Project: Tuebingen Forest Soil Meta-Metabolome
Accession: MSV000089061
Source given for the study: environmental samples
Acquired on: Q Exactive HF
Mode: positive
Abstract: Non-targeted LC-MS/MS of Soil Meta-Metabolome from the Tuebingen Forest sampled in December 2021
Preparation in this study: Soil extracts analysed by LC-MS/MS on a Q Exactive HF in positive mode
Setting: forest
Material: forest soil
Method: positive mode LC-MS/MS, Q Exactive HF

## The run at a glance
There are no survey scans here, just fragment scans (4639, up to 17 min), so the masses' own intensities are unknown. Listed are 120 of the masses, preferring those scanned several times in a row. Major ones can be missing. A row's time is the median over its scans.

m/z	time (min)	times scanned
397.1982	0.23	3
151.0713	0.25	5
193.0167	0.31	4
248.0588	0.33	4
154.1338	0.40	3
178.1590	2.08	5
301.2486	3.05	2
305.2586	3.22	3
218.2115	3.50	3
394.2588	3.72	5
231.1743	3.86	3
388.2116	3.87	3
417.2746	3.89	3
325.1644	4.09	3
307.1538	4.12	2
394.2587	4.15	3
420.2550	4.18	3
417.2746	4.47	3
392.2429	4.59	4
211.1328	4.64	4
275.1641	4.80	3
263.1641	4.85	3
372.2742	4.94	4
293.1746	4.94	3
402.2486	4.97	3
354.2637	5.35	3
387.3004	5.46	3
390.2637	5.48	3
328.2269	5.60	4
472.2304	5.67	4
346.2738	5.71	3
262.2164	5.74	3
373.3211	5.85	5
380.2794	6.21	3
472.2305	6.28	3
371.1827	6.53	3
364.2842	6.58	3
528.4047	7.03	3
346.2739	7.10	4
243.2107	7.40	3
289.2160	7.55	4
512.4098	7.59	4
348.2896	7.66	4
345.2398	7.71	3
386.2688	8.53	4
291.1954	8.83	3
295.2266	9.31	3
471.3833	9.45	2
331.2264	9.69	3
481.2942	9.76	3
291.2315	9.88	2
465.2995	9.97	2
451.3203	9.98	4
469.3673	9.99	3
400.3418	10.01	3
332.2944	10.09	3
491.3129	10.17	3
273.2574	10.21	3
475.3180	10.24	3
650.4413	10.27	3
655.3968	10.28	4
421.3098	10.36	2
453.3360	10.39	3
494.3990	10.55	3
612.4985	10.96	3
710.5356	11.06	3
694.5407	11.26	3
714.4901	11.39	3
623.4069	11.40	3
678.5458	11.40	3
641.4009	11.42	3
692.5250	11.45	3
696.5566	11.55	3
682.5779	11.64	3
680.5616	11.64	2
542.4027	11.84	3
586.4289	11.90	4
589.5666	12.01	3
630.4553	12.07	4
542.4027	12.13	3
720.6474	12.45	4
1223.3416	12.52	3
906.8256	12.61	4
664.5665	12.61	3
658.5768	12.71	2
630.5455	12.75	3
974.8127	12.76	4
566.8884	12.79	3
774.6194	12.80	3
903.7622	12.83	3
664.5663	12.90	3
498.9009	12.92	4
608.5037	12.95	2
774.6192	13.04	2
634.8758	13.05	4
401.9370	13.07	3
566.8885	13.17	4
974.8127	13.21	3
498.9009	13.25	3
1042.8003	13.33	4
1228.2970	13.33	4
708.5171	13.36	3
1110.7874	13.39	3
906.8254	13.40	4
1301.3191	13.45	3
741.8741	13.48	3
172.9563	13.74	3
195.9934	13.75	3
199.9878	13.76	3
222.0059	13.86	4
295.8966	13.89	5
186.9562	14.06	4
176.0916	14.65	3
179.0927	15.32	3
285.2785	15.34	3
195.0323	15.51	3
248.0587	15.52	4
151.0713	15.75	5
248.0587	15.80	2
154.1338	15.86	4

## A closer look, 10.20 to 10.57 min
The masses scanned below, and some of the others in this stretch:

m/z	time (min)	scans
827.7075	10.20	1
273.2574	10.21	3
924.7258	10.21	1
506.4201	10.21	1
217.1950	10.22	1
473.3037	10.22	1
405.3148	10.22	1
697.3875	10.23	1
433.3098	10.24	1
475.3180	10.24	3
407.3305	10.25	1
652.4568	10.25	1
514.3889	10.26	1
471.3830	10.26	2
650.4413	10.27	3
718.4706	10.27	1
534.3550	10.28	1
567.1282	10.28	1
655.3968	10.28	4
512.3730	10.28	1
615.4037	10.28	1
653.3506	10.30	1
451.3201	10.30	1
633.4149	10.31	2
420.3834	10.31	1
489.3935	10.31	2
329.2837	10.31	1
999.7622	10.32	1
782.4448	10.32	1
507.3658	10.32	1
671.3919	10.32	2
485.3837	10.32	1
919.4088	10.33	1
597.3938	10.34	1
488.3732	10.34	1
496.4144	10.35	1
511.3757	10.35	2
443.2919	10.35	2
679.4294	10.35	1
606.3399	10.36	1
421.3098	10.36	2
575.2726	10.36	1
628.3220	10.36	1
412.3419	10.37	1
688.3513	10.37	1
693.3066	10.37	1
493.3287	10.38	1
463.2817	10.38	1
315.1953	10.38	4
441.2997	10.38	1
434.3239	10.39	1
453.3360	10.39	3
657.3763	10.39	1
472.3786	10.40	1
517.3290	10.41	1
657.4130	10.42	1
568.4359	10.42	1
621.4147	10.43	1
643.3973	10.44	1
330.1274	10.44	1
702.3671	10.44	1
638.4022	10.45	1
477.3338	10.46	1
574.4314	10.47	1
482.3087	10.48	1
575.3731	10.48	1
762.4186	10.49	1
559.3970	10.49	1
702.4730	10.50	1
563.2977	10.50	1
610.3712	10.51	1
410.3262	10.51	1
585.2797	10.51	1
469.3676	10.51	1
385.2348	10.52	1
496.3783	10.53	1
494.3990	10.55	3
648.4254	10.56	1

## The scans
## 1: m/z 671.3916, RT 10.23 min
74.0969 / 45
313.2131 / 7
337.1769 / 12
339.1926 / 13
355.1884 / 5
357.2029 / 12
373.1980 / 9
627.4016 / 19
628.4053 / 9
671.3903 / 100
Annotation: By mass alone: 74.0969 C4H12N+.

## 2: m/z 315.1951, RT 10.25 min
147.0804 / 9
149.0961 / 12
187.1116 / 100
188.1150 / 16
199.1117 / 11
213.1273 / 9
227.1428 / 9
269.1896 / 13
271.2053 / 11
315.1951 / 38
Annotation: Level 3: C20H26O3 | [M+H]+ | 1,4a-dimethyl-9-oxo-7-propan-2-yl-3,4,10,10a-tetrahydro-2H-phenanthrene-1-carboxylic acid or isomer | CC(C)c1ccc2c(c1)C(=O)CC1C(C)(C(=O)O)CCCC21C. Belongs to Lipids and lipid-like molecules / Prenol lipids.
Assigned peaks:
147.0804 C10H11O+ loss of C10H16O2
149.0961 C10H13O+ loss of C10H14O2
187.1116 C13H15O+ loss of C7H12O2
199.1117 C14H15O+ loss of C6H12O2
213.1273 C15H17O+ loss of C5H10O2
227.1428 C16H19O+ loss of C4H8O2
269.1896 C19H25O+ loss of CH2O2
271.2053 C19H27O+ loss of CO2
315.1951 C20H27O3+ precursor

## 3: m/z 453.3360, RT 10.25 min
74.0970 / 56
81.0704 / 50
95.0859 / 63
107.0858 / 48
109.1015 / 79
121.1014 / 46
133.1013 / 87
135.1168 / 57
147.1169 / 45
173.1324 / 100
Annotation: Ion formula C30H45O3+; adduct and structure open. Confidence 1.00.
Assigned peaks:
81.0704 C6H9+
95.0859 C7H11+
107.0858 C8H11+
109.1015 C8H13+

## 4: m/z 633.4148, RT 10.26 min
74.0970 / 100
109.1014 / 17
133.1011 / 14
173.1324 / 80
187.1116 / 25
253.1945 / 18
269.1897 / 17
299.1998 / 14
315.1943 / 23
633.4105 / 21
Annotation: Best ion formula, uncertain: C40H57O6+. Confidence 0.78.
Assigned peaks:
109.1014 C8H13+
187.1116 C13H15O+
253.1945 C19H25+
269.1897 C19H25O+
633.4105 C40H57O6+ precursor

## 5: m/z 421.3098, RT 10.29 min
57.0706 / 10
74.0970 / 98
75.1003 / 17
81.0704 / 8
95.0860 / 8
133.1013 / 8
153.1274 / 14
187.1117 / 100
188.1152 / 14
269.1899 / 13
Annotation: Ion formula C29H41O2+; adduct and structure open. Some main peaks are unassigned, so the spectrum may be mixed.

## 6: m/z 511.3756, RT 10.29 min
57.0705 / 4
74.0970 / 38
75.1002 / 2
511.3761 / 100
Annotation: Ion formula C31H52NaO4+; adduct and structure open. This ion alone may not settle the call.

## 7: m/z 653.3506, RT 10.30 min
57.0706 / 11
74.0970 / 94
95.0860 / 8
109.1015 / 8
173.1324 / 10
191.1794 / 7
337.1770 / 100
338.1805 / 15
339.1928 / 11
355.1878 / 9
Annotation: By mass alone: 109.1015 C8H13+, 95.0860 C7H11+, 74.0970 C4H12N+.

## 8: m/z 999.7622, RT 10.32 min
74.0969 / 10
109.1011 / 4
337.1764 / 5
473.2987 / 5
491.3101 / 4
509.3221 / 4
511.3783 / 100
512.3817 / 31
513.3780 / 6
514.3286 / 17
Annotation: Best ion formula, uncertain: C62H104NaO8+. Confidence 0.51.
Assigned peaks:
109.1011 C8H13+
509.3221 C39H41+
511.3783 C33H51O4+

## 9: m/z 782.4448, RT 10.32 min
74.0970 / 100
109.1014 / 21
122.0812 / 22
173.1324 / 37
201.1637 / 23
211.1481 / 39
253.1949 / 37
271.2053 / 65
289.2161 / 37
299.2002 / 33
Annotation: By mass alone: 122.0812 C4H12NO3+, 109.1014 C8H13+, 74.0970 C4H12N+.

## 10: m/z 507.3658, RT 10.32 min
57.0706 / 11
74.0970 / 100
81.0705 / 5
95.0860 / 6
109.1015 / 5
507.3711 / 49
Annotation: By mass alone: 95.0860 C7H11+, 74.0970 C4H12N+.

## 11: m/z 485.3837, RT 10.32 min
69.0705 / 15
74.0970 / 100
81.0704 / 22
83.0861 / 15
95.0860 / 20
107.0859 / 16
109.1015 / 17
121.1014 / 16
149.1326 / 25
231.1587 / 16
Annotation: By mass alone: 149.1326 C11H17+, 109.1015 C8H13+, 107.0859 C8H11+, 95.0860 C7H11+, 83.0861 C6H11+, 81.0704 C6H9+.

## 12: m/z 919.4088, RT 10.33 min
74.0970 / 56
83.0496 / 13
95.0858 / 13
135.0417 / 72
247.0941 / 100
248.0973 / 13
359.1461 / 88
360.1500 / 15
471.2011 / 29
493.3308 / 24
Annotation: By mass alone: 95.0858 C7H11+, 83.0496 C5H7O+.

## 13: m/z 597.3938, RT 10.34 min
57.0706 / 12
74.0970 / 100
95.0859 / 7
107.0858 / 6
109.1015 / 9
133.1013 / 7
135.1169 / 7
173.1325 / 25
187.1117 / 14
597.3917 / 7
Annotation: Best ion formula, uncertain: C40H53O4+. This scan alone may not settle the call. Some main peaks are unassigned, so the spectrum may be mixed.

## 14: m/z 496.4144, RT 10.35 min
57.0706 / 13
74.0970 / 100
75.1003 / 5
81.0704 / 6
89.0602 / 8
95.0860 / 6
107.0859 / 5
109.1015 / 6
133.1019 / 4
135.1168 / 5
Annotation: Best ion formula, uncertain: C33H54NO2+. This ion alone may not settle the call. Confidence 0.68.
Assigned peaks:
57.0706 C4H9+
74.0970 C4H12N+
81.0704 C6H9+
95.0860 C7H11+
107.0859 C8H11+
109.1015 C8H13+

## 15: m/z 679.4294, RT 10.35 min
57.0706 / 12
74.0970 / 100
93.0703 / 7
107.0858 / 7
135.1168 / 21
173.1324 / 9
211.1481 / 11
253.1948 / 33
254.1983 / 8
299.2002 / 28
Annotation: By mass alone: 107.0858 C8H11+, 93.0703 C7H9+, 74.0970 C4H12N+.

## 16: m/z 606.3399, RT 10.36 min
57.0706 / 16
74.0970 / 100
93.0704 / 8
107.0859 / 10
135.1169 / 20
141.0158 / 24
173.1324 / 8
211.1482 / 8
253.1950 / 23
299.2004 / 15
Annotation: By mass alone: 107.0859 C8H11+, 93.0704 C7H9+, 74.0970 C4H12N+.

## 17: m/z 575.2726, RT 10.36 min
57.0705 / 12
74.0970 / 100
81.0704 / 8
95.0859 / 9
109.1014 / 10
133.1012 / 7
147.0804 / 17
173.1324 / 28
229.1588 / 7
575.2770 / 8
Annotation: Tentative formulas, best first: C31H40N2NaO7+ 0.09. By mass alone: 147.0804 C10H11O+, 109.1014 C8H13+, 95.0859 C7H11+, 81.0704 C6H9+, 74.0970 C4H12N+.

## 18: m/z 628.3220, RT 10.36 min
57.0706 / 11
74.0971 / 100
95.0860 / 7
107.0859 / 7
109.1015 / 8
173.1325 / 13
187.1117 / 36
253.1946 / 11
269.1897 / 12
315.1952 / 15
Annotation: By mass alone: 109.1015 C8H13+, 107.0859 C8H11+, 95.0860 C7H11+.

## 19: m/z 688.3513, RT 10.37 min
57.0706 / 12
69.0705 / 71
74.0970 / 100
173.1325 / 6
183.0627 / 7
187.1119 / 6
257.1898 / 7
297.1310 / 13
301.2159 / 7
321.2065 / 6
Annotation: No annotation.

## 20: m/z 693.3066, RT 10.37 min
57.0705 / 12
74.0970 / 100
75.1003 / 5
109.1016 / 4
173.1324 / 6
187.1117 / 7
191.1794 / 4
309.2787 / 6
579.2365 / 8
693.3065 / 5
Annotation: By mass alone: 74.0970 C4H12N+.

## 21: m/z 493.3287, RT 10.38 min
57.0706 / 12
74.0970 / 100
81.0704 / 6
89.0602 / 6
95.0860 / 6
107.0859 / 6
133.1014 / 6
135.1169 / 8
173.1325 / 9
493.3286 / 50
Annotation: C30H46NaO4+; most likely C30H46O4 as [M+Na]+. No structure assigned. Some main peaks are unassigned, so the spectrum may be mixed.

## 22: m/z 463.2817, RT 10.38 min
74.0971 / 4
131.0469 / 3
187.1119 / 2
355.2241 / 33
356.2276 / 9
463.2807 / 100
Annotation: C28H40NaO4+; most likely C28H40O4 as [M+Na]+. No structure assigned. Confidence 0.73.
Assigned peaks:
131.0469 C7H8NaO+
187.1119 C13H15O+
355.2241 C21H32NaO3+ loss of C7H8O
463.2807 C28H40NaO4+ precursor
Structure candidates for C28H40O4 [M+Na]+, most likely first:
Jiangxienone, CC(C)C(C)C=CC(C)C1CCC2C(=CC(=O)OC3(C)CCC=CC3=O)C(=O)CCC21C: 0.48
something else: 0.52

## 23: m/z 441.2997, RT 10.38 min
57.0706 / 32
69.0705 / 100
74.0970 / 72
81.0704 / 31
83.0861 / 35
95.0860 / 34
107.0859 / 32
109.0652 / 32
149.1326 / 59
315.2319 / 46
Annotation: Appears at about the same time as scan 22, and the two masses fit one molecule, C28H40O4, as [M+Na]+ there and [M+H]+ here. So this ion is probably C28H41O4+.
Assigned peaks:
57.0706 C4H9+
69.0705 C5H9+
81.0704 C6H9+
83.0861 C6H11+
95.0860 C7H11+
107.0859 C8H11+
109.0652 C7H9O+
149.1326 C11H17+
315.2319 C21H31O2+ loss of C7H10O2
Structure candidates for C28H40O4 [M+H]+, most likely first:
Jiangxienone, CC(C)C(C)C=CC(C)C1CCC2C(=CC(=O)OC3(C)CCC=CC3=O)C(=O)CCC21C: 0.16
something else: 0.84

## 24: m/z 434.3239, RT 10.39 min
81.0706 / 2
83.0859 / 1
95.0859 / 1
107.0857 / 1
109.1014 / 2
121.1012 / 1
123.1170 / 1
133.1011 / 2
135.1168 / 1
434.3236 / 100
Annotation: C24H45NNaO4+; most likely C24H45NO4 as [M+Na]+. No structure assigned. This ion alone may not settle the call. Confidence 0.86.
Assigned peaks:
81.0706 C6H9+
83.0859 C6H11+
95.0859 C7H11+
107.0857 C8H11+
109.1014 C8H13+
434.3236 C24H45NNaO4+ precursor

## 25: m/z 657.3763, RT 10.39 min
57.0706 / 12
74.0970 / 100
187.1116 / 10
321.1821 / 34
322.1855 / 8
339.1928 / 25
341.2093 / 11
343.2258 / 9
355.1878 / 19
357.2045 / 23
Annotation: No confident match or formula.

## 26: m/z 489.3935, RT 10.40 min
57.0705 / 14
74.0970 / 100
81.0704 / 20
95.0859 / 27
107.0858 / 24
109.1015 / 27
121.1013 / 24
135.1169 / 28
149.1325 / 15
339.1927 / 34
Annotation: Ion formula C31H53O4+; adduct and structure open. Confidence 0.97. Class: Prenol lipids.
Assigned peaks:
57.0705 C4H9+
81.0704 C6H9+
95.0859 C7H11+
107.0858 C8H11+
109.1015 C8H13+
149.1325 C11H17+

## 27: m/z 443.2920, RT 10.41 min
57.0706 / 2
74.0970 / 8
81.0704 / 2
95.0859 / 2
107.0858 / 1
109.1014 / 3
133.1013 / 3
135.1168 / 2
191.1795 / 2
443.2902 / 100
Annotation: Best ion formula, uncertain: C29H40NaO2+. This ion alone may not settle the call. Confidence 0.58.
Assigned peaks:
57.0706 C4H9+
81.0704 C6H9+
95.0859 C7H11+
107.0858 C8H11+
109.1014 C8H13+
191.1795 C14H23+
443.2902 C29H40NaO2+ precursor

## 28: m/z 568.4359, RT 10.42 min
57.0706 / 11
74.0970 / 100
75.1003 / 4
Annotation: Ion formula C36H58NO4+; adduct and structure open. Confidence 0.96.
Assigned peaks:
57.0706 C4H9+

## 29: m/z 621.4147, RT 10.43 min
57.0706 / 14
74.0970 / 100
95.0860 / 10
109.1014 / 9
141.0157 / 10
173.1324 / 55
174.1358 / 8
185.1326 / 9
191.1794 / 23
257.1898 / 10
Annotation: By mass alone: 109.1014 C8H13+, 95.0860 C7H11+, 74.0970 C4H12N+.

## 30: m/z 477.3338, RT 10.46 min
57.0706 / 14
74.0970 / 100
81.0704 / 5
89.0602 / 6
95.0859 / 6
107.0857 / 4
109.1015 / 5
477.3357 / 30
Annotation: By mass alone: 109.1015 C8H13+, 95.0859 C7H11+, 89.0602 C4H9O2+, 81.0704 C6H9+, 74.0970 C4H12N+.

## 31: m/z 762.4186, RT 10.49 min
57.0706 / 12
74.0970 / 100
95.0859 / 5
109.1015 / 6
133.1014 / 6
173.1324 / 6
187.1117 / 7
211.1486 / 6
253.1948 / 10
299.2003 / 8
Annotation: By mass alone: 109.1015 C8H13+, 74.0970 C4H12N+.

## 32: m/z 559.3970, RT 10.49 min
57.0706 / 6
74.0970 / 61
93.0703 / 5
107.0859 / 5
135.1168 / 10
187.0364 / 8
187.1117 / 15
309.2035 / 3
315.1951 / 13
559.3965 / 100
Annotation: Best ion formula, uncertain: C29H60KO7+. This ion alone may not settle the call.

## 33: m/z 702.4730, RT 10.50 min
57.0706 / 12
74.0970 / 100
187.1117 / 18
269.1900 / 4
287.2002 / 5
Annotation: Tentative formulas, best first: C44H64NO6+ 0.44. By mass alone: 74.0970 C4H12N+.

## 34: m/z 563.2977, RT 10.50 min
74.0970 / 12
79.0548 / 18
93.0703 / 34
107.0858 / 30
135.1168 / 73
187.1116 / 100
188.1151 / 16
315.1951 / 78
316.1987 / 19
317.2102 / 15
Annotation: By mass alone: 107.0858 C8H11+, 93.0703 C7H9+, 79.0548 C6H7+, 74.0970 C4H12N+.

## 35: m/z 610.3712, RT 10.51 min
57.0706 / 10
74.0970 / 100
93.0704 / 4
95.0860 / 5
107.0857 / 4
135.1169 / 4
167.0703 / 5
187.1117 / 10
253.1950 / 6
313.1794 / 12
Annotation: Tentative formulas, best first: C29H57NO10P+ 0.66; C34H53NNaO7+ 0.08. If right, neutral C29H56NO10P, [M+H]+. Assuming C29H57NO10P+: fragment formulas: 313.1794 C20H25O3+, 253.1950 C19H25+, 187.1117 C13H15O+, 167.0703 C9H11O3+, 107.0857 C8H11+, 95.0860 C7H11+, 93.0704 C7H9+, 74.0970 C4H12N+, 57.0706 C4H9+.

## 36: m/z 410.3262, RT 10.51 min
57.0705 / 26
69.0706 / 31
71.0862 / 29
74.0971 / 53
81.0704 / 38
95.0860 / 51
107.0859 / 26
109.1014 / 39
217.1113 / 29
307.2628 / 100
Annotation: Ion formula C24H44NO4+; adduct and structure open. Confidence 0.97.
Assigned peaks:
57.0705 C4H9+
69.0706 C5H9+
71.0862 C5H11+
81.0704 C6H9+
95.0860 C7H11+
107.0859 C8H11+
109.1014 C8H13+
307.2628 C20H35O2+ loss of C4H9NO2

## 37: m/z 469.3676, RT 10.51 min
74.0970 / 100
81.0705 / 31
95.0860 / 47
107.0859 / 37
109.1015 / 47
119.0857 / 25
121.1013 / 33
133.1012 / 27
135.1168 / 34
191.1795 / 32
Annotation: Ion formula C31H49O3+; adduct and structure open. Confidence 1.00.
Assigned peaks:
81.0705 C6H9+
95.0860 C7H11+
107.0859 C8H11+
109.1015 C8H13+
119.0857 C9H11+
191.1795 C14H23+

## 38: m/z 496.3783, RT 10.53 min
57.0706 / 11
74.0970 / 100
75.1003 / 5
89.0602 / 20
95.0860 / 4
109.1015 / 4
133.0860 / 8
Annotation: Ion formula C32H50NO3+; adduct and structure open. Confidence 0.94.
Assigned peaks:
57.0706 C4H9+
74.0970 C4H12N+
95.0860 C7H11+
109.1015 C8H13+

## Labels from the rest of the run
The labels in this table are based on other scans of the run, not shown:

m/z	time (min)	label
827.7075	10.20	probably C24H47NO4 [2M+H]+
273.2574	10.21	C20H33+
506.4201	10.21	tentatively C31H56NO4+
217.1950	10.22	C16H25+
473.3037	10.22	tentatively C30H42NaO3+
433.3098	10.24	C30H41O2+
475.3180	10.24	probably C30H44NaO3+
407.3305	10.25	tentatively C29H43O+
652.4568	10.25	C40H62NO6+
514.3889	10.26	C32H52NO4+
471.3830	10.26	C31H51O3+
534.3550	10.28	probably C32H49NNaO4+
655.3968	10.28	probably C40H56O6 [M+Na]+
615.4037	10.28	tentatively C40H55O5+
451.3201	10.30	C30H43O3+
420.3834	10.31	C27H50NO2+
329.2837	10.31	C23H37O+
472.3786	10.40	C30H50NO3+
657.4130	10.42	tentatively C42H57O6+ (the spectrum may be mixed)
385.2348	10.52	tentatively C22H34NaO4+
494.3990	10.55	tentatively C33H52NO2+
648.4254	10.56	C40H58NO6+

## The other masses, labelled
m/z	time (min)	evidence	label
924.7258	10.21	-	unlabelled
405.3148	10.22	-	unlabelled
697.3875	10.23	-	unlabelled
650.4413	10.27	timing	probably [M+NH4]+ of the molecule that gives 655.3968 (C40H56O6)
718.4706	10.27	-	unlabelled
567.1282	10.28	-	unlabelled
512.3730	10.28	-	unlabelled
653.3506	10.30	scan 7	unlabelled
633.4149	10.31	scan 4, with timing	probably [M+H]+ of the molecule that gives 655.3968 (C40H56O6)
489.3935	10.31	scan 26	C31H53O4+
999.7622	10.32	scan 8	tentatively C62H104NaO8+
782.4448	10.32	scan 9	unlabelled
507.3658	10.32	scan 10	unlabelled
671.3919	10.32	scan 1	unlabelled
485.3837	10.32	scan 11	unlabelled
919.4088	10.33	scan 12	unlabelled
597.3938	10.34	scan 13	tentatively C40H53O4+ (the spectrum may be mixed)
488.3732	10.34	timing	probably [M+NH4]+ of the molecule that gives 493.3287 (C30H46O4)
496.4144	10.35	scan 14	tentatively C33H54NO2+
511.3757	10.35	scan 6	probably C31H52NaO4+
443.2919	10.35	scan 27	tentatively C29H40NaO2+
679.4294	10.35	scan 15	unlabelled
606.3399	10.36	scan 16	unlabelled
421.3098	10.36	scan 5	probably C29H41O2+ (the spectrum may be mixed)
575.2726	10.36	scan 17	unlabelled
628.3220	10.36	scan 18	unlabelled
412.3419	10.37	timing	probably [M+H]+ of the molecule that gives 434.3239 (C24H45NO4)
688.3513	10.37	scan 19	unlabelled
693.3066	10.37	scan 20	unlabelled
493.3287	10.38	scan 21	probably C30H46O4 [M+Na]+ (the spectrum may be mixed)
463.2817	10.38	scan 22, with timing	probably [M+Na]+ of the molecule that gives 441.2997 (C28H40O4)
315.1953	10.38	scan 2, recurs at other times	tentatively 1,4a-dimethyl-9-oxo-7-propan-2-yl-3,4,10,10a-tetrahydro-2H-phenanthrene-1-carboxylic acid or an isomer, C20H26O3 [M+H]+ (perhaps background, or a peak's tail)
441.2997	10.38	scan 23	probably C28H40O4 [M+H]+
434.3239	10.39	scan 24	probably C24H45NO4 [M+Na]+
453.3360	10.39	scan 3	C30H45O3+
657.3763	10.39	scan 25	unlabelled
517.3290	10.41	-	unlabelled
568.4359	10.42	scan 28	C36H58NO4+
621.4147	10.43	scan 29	unlabelled
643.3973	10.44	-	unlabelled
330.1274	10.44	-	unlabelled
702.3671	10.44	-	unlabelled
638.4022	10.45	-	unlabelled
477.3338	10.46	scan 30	unlabelled
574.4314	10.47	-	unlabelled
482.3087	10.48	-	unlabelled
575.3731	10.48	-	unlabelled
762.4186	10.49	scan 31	unlabelled
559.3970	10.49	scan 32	tentatively C29H60KO7+
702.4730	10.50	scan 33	unlabelled
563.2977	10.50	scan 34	unlabelled
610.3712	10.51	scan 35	unlabelled
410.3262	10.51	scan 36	C24H44NO4+
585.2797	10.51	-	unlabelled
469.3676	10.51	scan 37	C31H49O3+
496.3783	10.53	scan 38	C32H50NO3+

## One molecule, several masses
- At 10.28 min, 3 masses probably come from one molecule, C40H56O6: 655.3968 [M+Na]+, 633.4149 [M+H]+ and 650.4413 [M+NH4]+.
- At 10.38 min, 2 masses probably come from one molecule, C30H46O4: 493.3287 [M+Na]+ and 488.3732 [M+NH4]+.
- At 10.38 min, 2 masses probably come from one molecule, C28H40O4: 441.2997 [M+H]+ and 463.2817 [M+Na]+.
- At 10.39 min, 2 masses probably come from one molecule, C24H45NO4: 434.3239 [M+Na]+ and 412.3419 [M+H]+.